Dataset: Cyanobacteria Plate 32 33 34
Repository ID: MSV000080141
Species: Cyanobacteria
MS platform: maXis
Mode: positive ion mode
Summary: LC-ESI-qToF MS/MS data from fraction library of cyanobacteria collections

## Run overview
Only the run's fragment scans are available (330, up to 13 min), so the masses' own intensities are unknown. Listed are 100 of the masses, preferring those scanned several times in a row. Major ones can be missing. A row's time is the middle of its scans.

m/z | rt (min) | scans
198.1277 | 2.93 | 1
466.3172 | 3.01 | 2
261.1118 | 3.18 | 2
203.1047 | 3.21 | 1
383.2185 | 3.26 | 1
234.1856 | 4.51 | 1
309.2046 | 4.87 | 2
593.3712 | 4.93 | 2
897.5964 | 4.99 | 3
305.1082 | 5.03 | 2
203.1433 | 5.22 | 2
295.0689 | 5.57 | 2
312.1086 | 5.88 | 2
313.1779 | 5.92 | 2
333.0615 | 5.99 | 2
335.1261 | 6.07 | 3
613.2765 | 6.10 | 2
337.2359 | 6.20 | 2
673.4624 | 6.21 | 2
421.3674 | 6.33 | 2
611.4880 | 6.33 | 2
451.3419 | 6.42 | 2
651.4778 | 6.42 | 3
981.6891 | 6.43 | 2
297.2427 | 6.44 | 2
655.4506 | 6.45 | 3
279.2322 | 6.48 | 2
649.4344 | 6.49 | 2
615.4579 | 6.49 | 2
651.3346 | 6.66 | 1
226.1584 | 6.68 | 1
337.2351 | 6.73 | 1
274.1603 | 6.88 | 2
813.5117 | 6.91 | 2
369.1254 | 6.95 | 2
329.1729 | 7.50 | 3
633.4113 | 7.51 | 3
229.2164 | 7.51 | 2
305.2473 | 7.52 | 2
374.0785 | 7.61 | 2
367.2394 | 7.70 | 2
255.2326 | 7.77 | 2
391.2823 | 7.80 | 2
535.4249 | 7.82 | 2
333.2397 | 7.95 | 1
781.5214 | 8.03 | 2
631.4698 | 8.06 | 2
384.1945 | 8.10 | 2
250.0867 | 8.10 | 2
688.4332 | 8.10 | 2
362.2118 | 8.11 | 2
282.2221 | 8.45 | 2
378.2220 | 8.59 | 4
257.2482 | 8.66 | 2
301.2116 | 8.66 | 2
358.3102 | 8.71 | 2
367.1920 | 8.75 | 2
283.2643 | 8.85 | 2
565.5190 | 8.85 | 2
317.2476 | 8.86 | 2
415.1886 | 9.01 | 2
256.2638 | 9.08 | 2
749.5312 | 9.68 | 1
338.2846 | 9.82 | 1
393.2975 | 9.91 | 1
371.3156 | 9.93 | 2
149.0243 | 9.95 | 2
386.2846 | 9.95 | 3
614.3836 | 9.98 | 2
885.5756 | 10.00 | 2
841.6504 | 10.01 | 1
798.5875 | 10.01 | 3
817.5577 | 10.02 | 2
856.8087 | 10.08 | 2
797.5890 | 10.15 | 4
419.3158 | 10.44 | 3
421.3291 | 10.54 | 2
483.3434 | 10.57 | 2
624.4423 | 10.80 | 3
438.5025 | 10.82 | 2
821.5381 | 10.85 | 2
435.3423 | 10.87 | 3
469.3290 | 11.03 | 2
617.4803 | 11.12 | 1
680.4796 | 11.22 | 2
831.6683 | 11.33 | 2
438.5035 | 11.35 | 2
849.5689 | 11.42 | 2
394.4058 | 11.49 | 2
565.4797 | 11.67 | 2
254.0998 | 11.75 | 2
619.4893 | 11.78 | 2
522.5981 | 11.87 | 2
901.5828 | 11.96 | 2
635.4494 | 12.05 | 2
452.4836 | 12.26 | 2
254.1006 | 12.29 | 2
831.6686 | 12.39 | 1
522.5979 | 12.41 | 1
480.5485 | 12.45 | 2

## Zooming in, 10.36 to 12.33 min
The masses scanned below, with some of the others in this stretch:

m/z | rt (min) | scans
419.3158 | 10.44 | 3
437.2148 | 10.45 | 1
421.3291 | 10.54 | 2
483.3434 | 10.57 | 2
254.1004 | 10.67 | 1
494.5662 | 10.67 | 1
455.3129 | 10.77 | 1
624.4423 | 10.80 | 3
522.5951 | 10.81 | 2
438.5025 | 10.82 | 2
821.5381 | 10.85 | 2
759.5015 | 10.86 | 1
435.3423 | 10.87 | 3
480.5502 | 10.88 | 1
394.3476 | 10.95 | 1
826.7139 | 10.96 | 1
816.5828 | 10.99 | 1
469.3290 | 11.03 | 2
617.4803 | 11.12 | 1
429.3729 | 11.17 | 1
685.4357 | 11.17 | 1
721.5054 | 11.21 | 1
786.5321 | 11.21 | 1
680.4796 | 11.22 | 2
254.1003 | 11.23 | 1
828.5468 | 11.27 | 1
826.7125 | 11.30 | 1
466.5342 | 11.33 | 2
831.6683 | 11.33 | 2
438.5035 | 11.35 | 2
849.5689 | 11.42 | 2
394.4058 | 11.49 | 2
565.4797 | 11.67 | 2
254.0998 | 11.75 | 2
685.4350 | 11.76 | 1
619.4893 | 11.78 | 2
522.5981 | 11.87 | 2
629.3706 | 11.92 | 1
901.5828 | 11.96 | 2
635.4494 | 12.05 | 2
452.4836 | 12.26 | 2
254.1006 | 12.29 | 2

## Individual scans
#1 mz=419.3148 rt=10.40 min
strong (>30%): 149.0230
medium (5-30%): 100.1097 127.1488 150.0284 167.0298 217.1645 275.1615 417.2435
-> Tentatively Diisononyl phthalate, CC(C)CCCCCCOC(=O)c1ccccc1C(=O)OCCCCCCC(C)C or a related isomer (C26H42O4, [M+H]+). Class: Benzene and substituted derivatives.
Assigned peaks: m/z 127.1488 C9H19+; m/z 149.0230 C8H5O3+

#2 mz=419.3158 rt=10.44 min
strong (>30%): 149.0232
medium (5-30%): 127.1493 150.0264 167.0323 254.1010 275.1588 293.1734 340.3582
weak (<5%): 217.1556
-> C26H43O4+; most likely C26H42O4 as [M+H]+. No structure assigned. Class: Benzene and substituted derivatives.
Assigned peaks: m/z 149.0232 C8H5O3+; m/z 293.1734 C17H25O4+
Candidates for C26H42O4 [M+H]+, with the chance of each: Diisononyl phthalate, CC(C)CCCCCCOC(=O)c1ccccc1C(=O)OCCCCCCC(C)C 0.30; Dinonyl phthalate, CCCCCCCCCOC(=O)c1ccccc1C(=O)OCCCCCCCCC 0.05; Octyl decyl phthalate, CCCCCCCCCCOC(=O)c1ccccc1C(=O)OCCCCCCCC 0.04; dinonan-3-yl benzene-1,2-dicarboxylate, CCCCCCC(CC)OC(=O)c1ccccc1C(=O)OC(CC)CCCCCC 0.04; Di(2-nonyl) phthalate, CCCCCCCC(C)OC(=O)c1ccccc1C(=O)OC(C)CCCCCCC 0.03; none of these 0.54

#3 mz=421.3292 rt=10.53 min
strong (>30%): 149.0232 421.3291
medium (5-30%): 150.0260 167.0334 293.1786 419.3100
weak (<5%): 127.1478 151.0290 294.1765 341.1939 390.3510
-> Candidate ion formulas, none certain: C24H46NaO4+, score 0.09. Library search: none.

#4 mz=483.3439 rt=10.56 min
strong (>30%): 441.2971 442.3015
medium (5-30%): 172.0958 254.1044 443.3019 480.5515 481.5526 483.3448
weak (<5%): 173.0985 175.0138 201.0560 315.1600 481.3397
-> Losses from the precursor: C3H6 to 441.2971. Candidate ion formulas, none certain: C26H47N2O6+, score 0.08. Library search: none.

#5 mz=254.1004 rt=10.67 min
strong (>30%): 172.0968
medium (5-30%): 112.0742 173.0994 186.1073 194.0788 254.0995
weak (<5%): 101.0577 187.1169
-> C10H17NNaO5+; most likely C10H17NO5 as [M+Na]+. No structure assigned. Class: Carboxylic acids and derivatives.
Assigned peaks: m/z 112.0742 C4H11NNaO+; m/z 172.0968 C8H14NO3+; m/z 194.0788 C8H13NNaO3+; m/z 254.0995 C10H17NNaO5+ precursor
Candidates for C10H17NO5 [M+Na]+, with the chance of each: 2-[acetyl(2-acetyloxyethyl)amino]ethyl acetate, CC(=O)OCCN(CCOC(C)=O)C(C)=O 0.42; (2-acetamido-3-acetyloxybutyl) acetate, CC(=O)NC(COC(C)=O)C(C)OC(C)=O 0.04; CC(=O)OCC(COC(C)=O)N(C)C(C)=O (in silico) 0.03; none of these 0.51

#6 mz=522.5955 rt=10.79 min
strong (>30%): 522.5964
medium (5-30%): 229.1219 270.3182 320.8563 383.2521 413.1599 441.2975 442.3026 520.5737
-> The ion is C36H76N+. This scan alone may not settle the call.

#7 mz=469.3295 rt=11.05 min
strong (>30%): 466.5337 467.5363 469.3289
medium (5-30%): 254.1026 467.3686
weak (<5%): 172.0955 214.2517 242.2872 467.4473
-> The ion is C28H46NaO4+. This ion alone may not settle the call.

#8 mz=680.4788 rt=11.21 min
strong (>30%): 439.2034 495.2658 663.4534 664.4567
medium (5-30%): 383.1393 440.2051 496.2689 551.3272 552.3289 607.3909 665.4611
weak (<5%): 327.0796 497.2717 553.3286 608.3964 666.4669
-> Likely Tris(2,4-di-tert-butylphenyl)phosphate, CC(C)(C)c1ccc(OP(=O)(Oc2ccc(C(C)(C)C)cc2C(C)(C)C)Oc2ccc(C(C)(C)C)cc2C(C)(C)C)c(C(C)(C)C)c1 (C42H63O4P, [M+NH4]+). Class: Organic phosphoric acids and derivatives.
Assigned peaks: m/z 383.1393 C22H24O4P+; m/z 439.2034 C26H32O4P+; m/z 495.2658 C30H40O4P+; m/z 551.3272 C34H48O4P+; m/z 607.3909 C38H56O4P+; m/z 663.4534 C42H64O4P+; m/z 664.4567 C42H65O4P+•
Candidates for C42H63O4P [M+NH4]+, with the chance of each: Tris(2,4-di-tert-butylphenyl)phosphate, CC(C)(C)c1ccc(OP(=O)(Oc2ccc(C(C)(C)C)cc2C(C)(C)C)Oc2ccc(C(C)(C)C)cc2C(C)(C)C)c(C(C)(C)C)c1 0.84; none of these 0.16

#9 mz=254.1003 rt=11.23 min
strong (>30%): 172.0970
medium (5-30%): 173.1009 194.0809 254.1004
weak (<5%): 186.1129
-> C10H17NNaO5+; most likely C10H17NO5 as [M+Na]+. No structure assigned. Class: Carboxylic acids and derivatives.
Assigned peaks: m/z 172.0970 C8H14NO3+; m/z 186.1129 C9H16NO3+; m/z 194.0809 C10H12NO3+; m/z 254.1004 C10H17NNaO5+ precursor
Candidates for C10H17NO5 [M+Na]+, with the chance of each: 2-[acetyl(2-acetyloxyethyl)amino]ethyl acetate, CC(=O)OCCN(CCOC(C)=O)C(C)=O 0.42; (2-acetamido-3-acetyloxybutyl) acetate, CC(=O)NC(COC(C)=O)C(C)OC(C)=O 0.04; CC(=O)OCC(COC(C)=O)N(C)C(C)=O (in silico) 0.03; none of these 0.51

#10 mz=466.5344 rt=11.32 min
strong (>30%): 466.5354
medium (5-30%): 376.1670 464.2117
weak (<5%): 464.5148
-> Ion formula probably C32H68N+. This scan alone may not settle the call.

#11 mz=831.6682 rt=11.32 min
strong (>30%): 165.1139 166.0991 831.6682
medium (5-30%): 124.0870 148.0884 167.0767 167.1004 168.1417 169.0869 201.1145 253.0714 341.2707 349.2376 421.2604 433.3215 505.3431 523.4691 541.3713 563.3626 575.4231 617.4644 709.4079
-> Formula: undetermined. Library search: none.

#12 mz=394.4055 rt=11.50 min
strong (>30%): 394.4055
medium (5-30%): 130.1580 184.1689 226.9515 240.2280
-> Ion formula probably C26H52NO+. Class: Fatty Acyls.
Assigned peaks: m/z 130.1580 C8H20N+; m/z 184.1689 C11H22NO+; m/z 394.4055 C26H52NO+ precursor
Candidates for C26H51NO [M+H]+, with the chance of each: N,N-dibutyloctadec-9-enamide, CCCCCCCCC=CCCCCCCCC(=O)N(CCCC)CCCC 0.37; N-ethyl-N-hexyloctadec-9-enamide, CCCCCCCCC=CCCCCCCCC(=O)N(CC)CCCCCC 0.06; N-octyloctadec-9-enamide, CCCCCCCCC=CCCCCCCCC(=O)NCCCCCCCC 0.05; none of these 0.52

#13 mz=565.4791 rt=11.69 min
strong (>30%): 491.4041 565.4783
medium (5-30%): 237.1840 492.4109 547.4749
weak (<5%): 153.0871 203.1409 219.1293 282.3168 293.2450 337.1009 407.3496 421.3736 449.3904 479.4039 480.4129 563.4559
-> Candidate ion formulas, none certain: C30H65N2O7+, score 0.10. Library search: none.

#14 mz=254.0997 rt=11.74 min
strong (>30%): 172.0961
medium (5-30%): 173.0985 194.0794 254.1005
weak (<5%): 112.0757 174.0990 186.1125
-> C10H17NNaO5+; most likely C10H17NO5 as [M+Na]+. No structure assigned. Class: Carboxylic acids and derivatives.
Assigned peaks: m/z 172.0961 C8H14NO3+; m/z 186.1125 C9H16NO3+; m/z 194.0794 C8H13NNaO3+; m/z 254.1005 C10H17NNaO5+ precursor
Candidates for C10H17NO5 [M+Na]+, with the chance of each: 2-[acetyl(2-acetyloxyethyl)amino]ethyl acetate, CC(=O)OCCN(CCOC(C)=O)C(C)=O 0.42; (2-acetamido-3-acetyloxybutyl) acetate, CC(=O)NC(COC(C)=O)C(C)OC(C)=O 0.04; CC(=O)OCC(COC(C)=O)N(C)C(C)=O (in silico) 0.03; none of these 0.51

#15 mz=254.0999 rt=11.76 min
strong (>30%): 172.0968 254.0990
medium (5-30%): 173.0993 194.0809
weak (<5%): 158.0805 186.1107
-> C10H17NNaO5+; most likely C10H17NO5 as [M+Na]+. No structure assigned. Class: Carboxylic acids and derivatives.
Assigned peaks: m/z 172.0968 C8H14NO3+; m/z 194.0809 C10H12NO3+; m/z 254.0990 C10H17NNaO5+ precursor
Candidates for C10H17NO5 [M+Na]+, with the chance of each: 2-[acetyl(2-acetyloxyethyl)amino]ethyl acetate, CC(=O)OCCN(CCOC(C)=O)C(C)=O 0.42; (2-acetamido-3-acetyloxybutyl) acetate, CC(=O)NC(COC(C)=O)C(C)OC(C)=O 0.04; CC(=O)OCC(COC(C)=O)N(C)C(C)=O (in silico) 0.03; none of these 0.51

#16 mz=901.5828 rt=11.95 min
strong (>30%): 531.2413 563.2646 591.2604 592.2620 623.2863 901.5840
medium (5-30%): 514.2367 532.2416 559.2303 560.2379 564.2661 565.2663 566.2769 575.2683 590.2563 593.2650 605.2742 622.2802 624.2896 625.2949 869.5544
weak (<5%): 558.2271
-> Ion formula probably C56H77N4O6+. This scan alone may not settle the call.
Assigned peaks: m/z 531.2413 C33H31N4O3+; m/z 532.2416 C30H34N3O6+; m/z 558.2271 C36H32NO5+; m/z 559.2303 C34H31N4O4+; m/z 560.2379 C34H32N4O4+•; m/z 563.2646 C34H35N4O4+; m/z 575.2683 C35H35N4O4+; m/z 590.2563 C37H36NO6+; m/z 591.2604 C35H35N4O5+; m/z 605.2742 C36H37N4O5+; m/z 622.2802 C36H38N4O6+•; m/z 623.2863 C36H39N4O6+; m/z 624.2896 C36H40N4O6+•; m/z 869.5544 C55H73N4O5+; m/z 901.5840 C56H77N4O6+ precursor
Candidates for C56H76N4O6 [M+H]+, with the chance of each: C=CC1=C(C)C2=NC1=CC1=NC(=CC3=C(C)C4=C(O)C(OC)(C(=O)OC)C(=C5NC(=C2)C(C)C5CCC(=O)OCC=C(C)CCCC(C)CCCC(C)CCCC(C)C)C4=N3)C(CC)=C1C 0.12; none of these 0.88

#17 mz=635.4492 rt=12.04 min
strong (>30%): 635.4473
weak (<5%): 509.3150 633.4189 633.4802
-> The ion is C35H64NaO8+. This scan alone may not settle the call.

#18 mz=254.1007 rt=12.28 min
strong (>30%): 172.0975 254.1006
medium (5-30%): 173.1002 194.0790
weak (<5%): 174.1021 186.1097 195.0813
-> C10H17NNaO5+; most likely C10H17NO5 as [M+Na]+. No structure assigned. Class: Carboxylic acids and derivatives.
Assigned peaks: m/z 172.0975 C8H14NO3+; m/z 194.0790 C8H13NNaO3+; m/z 254.1006 C10H17NNaO5+ precursor
Candidates for C10H17NO5 [M+Na]+, with the chance of each: 2-[acetyl(2-acetyloxyethyl)amino]ethyl acetate, CC(=O)OCCN(CCOC(C)=O)C(C)=O 0.42; (2-acetamido-3-acetyloxybutyl) acetate, CC(=O)NC(COC(C)=O)C(C)OC(C)=O 0.04; CC(=O)OCC(COC(C)=O)N(C)C(C)=O (in silico) 0.03; none of these 0.51

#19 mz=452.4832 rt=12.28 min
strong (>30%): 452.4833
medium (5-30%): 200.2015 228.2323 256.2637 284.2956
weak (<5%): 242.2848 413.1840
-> Tentatively N-hexadecyltetradecanamide, CCCCCCCCCCCCCCCCNC(=O)CCCCCCCCCCCCC or a related isomer (C30H61NO, [M+H]+). Class: Fatty Acyls.
Assigned peaks: m/z 200.2015 C12H26NO+; m/z 228.2323 C14H30NO+; m/z 242.2848 C16H36N+; m/z 256.2637 C16H34NO+; m/z 284.2956 C18H38NO+; m/z 452.4833 C30H62NO+ precursor
Candidates for C30H61NO [M+H]+, with the chance of each: N-hexadecyltetradecanamide, CCCCCCCCCCCCCCCCNC(=O)CCCCCCCCCCCCC 0.36; N-octadecyldodecanamide, CCCCCCCCCCCCCCCCCCNC(=O)CCCCCCCCCCC 0.33; N-tetradecylhexadecanamide, CCCCCCCCCCCCCCCC(=O)NCCCCCCCCCCCCCC 0.11; none of these 0.20

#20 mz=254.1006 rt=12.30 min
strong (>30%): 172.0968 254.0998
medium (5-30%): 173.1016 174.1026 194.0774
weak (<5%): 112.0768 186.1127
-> C10H17NNaO5+; most likely C10H17NO5 as [M+Na]+. No structure assigned. Class: Carboxylic acids and derivatives.
Assigned peaks: m/z 172.0968 C8H14NO3+; m/z 194.0774 C8H13NNaO3+; m/z 254.0998 C10H17NNaO5+ precursor
Candidates for C10H17NO5 [M+Na]+, with the chance of each: 2-[acetyl(2-acetyloxyethyl)amino]ethyl acetate, CC(=O)OCCN(CCOC(C)=O)C(C)=O 0.42; (2-acetamido-3-acetyloxybutyl) acetate, CC(=O)NC(COC(C)=O)C(C)OC(C)=O 0.04; CC(=O)OCC(COC(C)=O)N(C)C(C)=O (in silico) 0.03; none of these 0.51

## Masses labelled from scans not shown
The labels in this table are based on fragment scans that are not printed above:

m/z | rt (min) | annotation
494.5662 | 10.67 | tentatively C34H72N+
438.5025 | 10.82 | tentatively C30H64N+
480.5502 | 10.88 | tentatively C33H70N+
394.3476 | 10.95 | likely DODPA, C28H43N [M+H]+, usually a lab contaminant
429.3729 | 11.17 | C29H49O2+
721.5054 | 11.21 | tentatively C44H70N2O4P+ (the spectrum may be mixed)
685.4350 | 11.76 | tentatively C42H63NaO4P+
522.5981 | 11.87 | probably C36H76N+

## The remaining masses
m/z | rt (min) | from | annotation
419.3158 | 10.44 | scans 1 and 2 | tentatively Diisononyl phthalate or an isomer, C26H42O4 [M+H]+, usually a lab contaminant
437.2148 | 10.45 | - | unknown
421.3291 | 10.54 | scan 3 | unknown
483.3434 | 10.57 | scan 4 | unknown
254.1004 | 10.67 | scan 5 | probably C10H17NO5 [M+Na]+
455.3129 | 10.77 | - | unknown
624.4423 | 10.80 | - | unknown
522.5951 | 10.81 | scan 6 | probably C36H76N+
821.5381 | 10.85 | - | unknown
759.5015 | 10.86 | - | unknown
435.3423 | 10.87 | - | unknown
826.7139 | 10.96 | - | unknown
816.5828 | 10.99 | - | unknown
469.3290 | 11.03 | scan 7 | probably C28H46NaO4+
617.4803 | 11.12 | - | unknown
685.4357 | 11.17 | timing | probably [M+Na]+ of the molecule that gives 680.4796 (likely Tris(2,4-di-tert-butylphenyl)phosphate), usually a lab contaminant
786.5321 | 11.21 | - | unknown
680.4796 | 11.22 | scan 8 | likely Tris(2,4-di-tert-butylphenyl)phosphate, C42H63O4P [M+NH4]+, usually a lab contaminant
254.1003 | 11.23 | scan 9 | probably C10H17NO5 [M+Na]+
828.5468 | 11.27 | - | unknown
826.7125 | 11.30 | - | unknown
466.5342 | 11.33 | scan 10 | tentatively C32H68N+
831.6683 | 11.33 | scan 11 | unknown
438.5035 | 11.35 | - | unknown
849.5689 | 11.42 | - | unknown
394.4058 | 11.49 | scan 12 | tentatively C26H52NO+
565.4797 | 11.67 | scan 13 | unknown
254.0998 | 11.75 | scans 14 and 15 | probably C10H17NO5 [M+Na]+
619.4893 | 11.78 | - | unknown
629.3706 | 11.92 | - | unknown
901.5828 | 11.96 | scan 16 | tentatively C56H77N4O6+
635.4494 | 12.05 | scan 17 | probably C35H64NaO8+
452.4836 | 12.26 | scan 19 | tentatively N-hexadecyltetradecanamide or an isomer, C30H61NO [M+H]+
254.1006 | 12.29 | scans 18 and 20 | probably C10H17NO5 [M+Na]+

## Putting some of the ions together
- At 11.22 min, 2 masses probably come from one molecule, likely Tris(2,4-di-tert-butylphenyl)phosphate (C42H63O4P), usually a lab contaminant: 680.4796 [M+NH4]+ and 685.4357 [M+Na]+.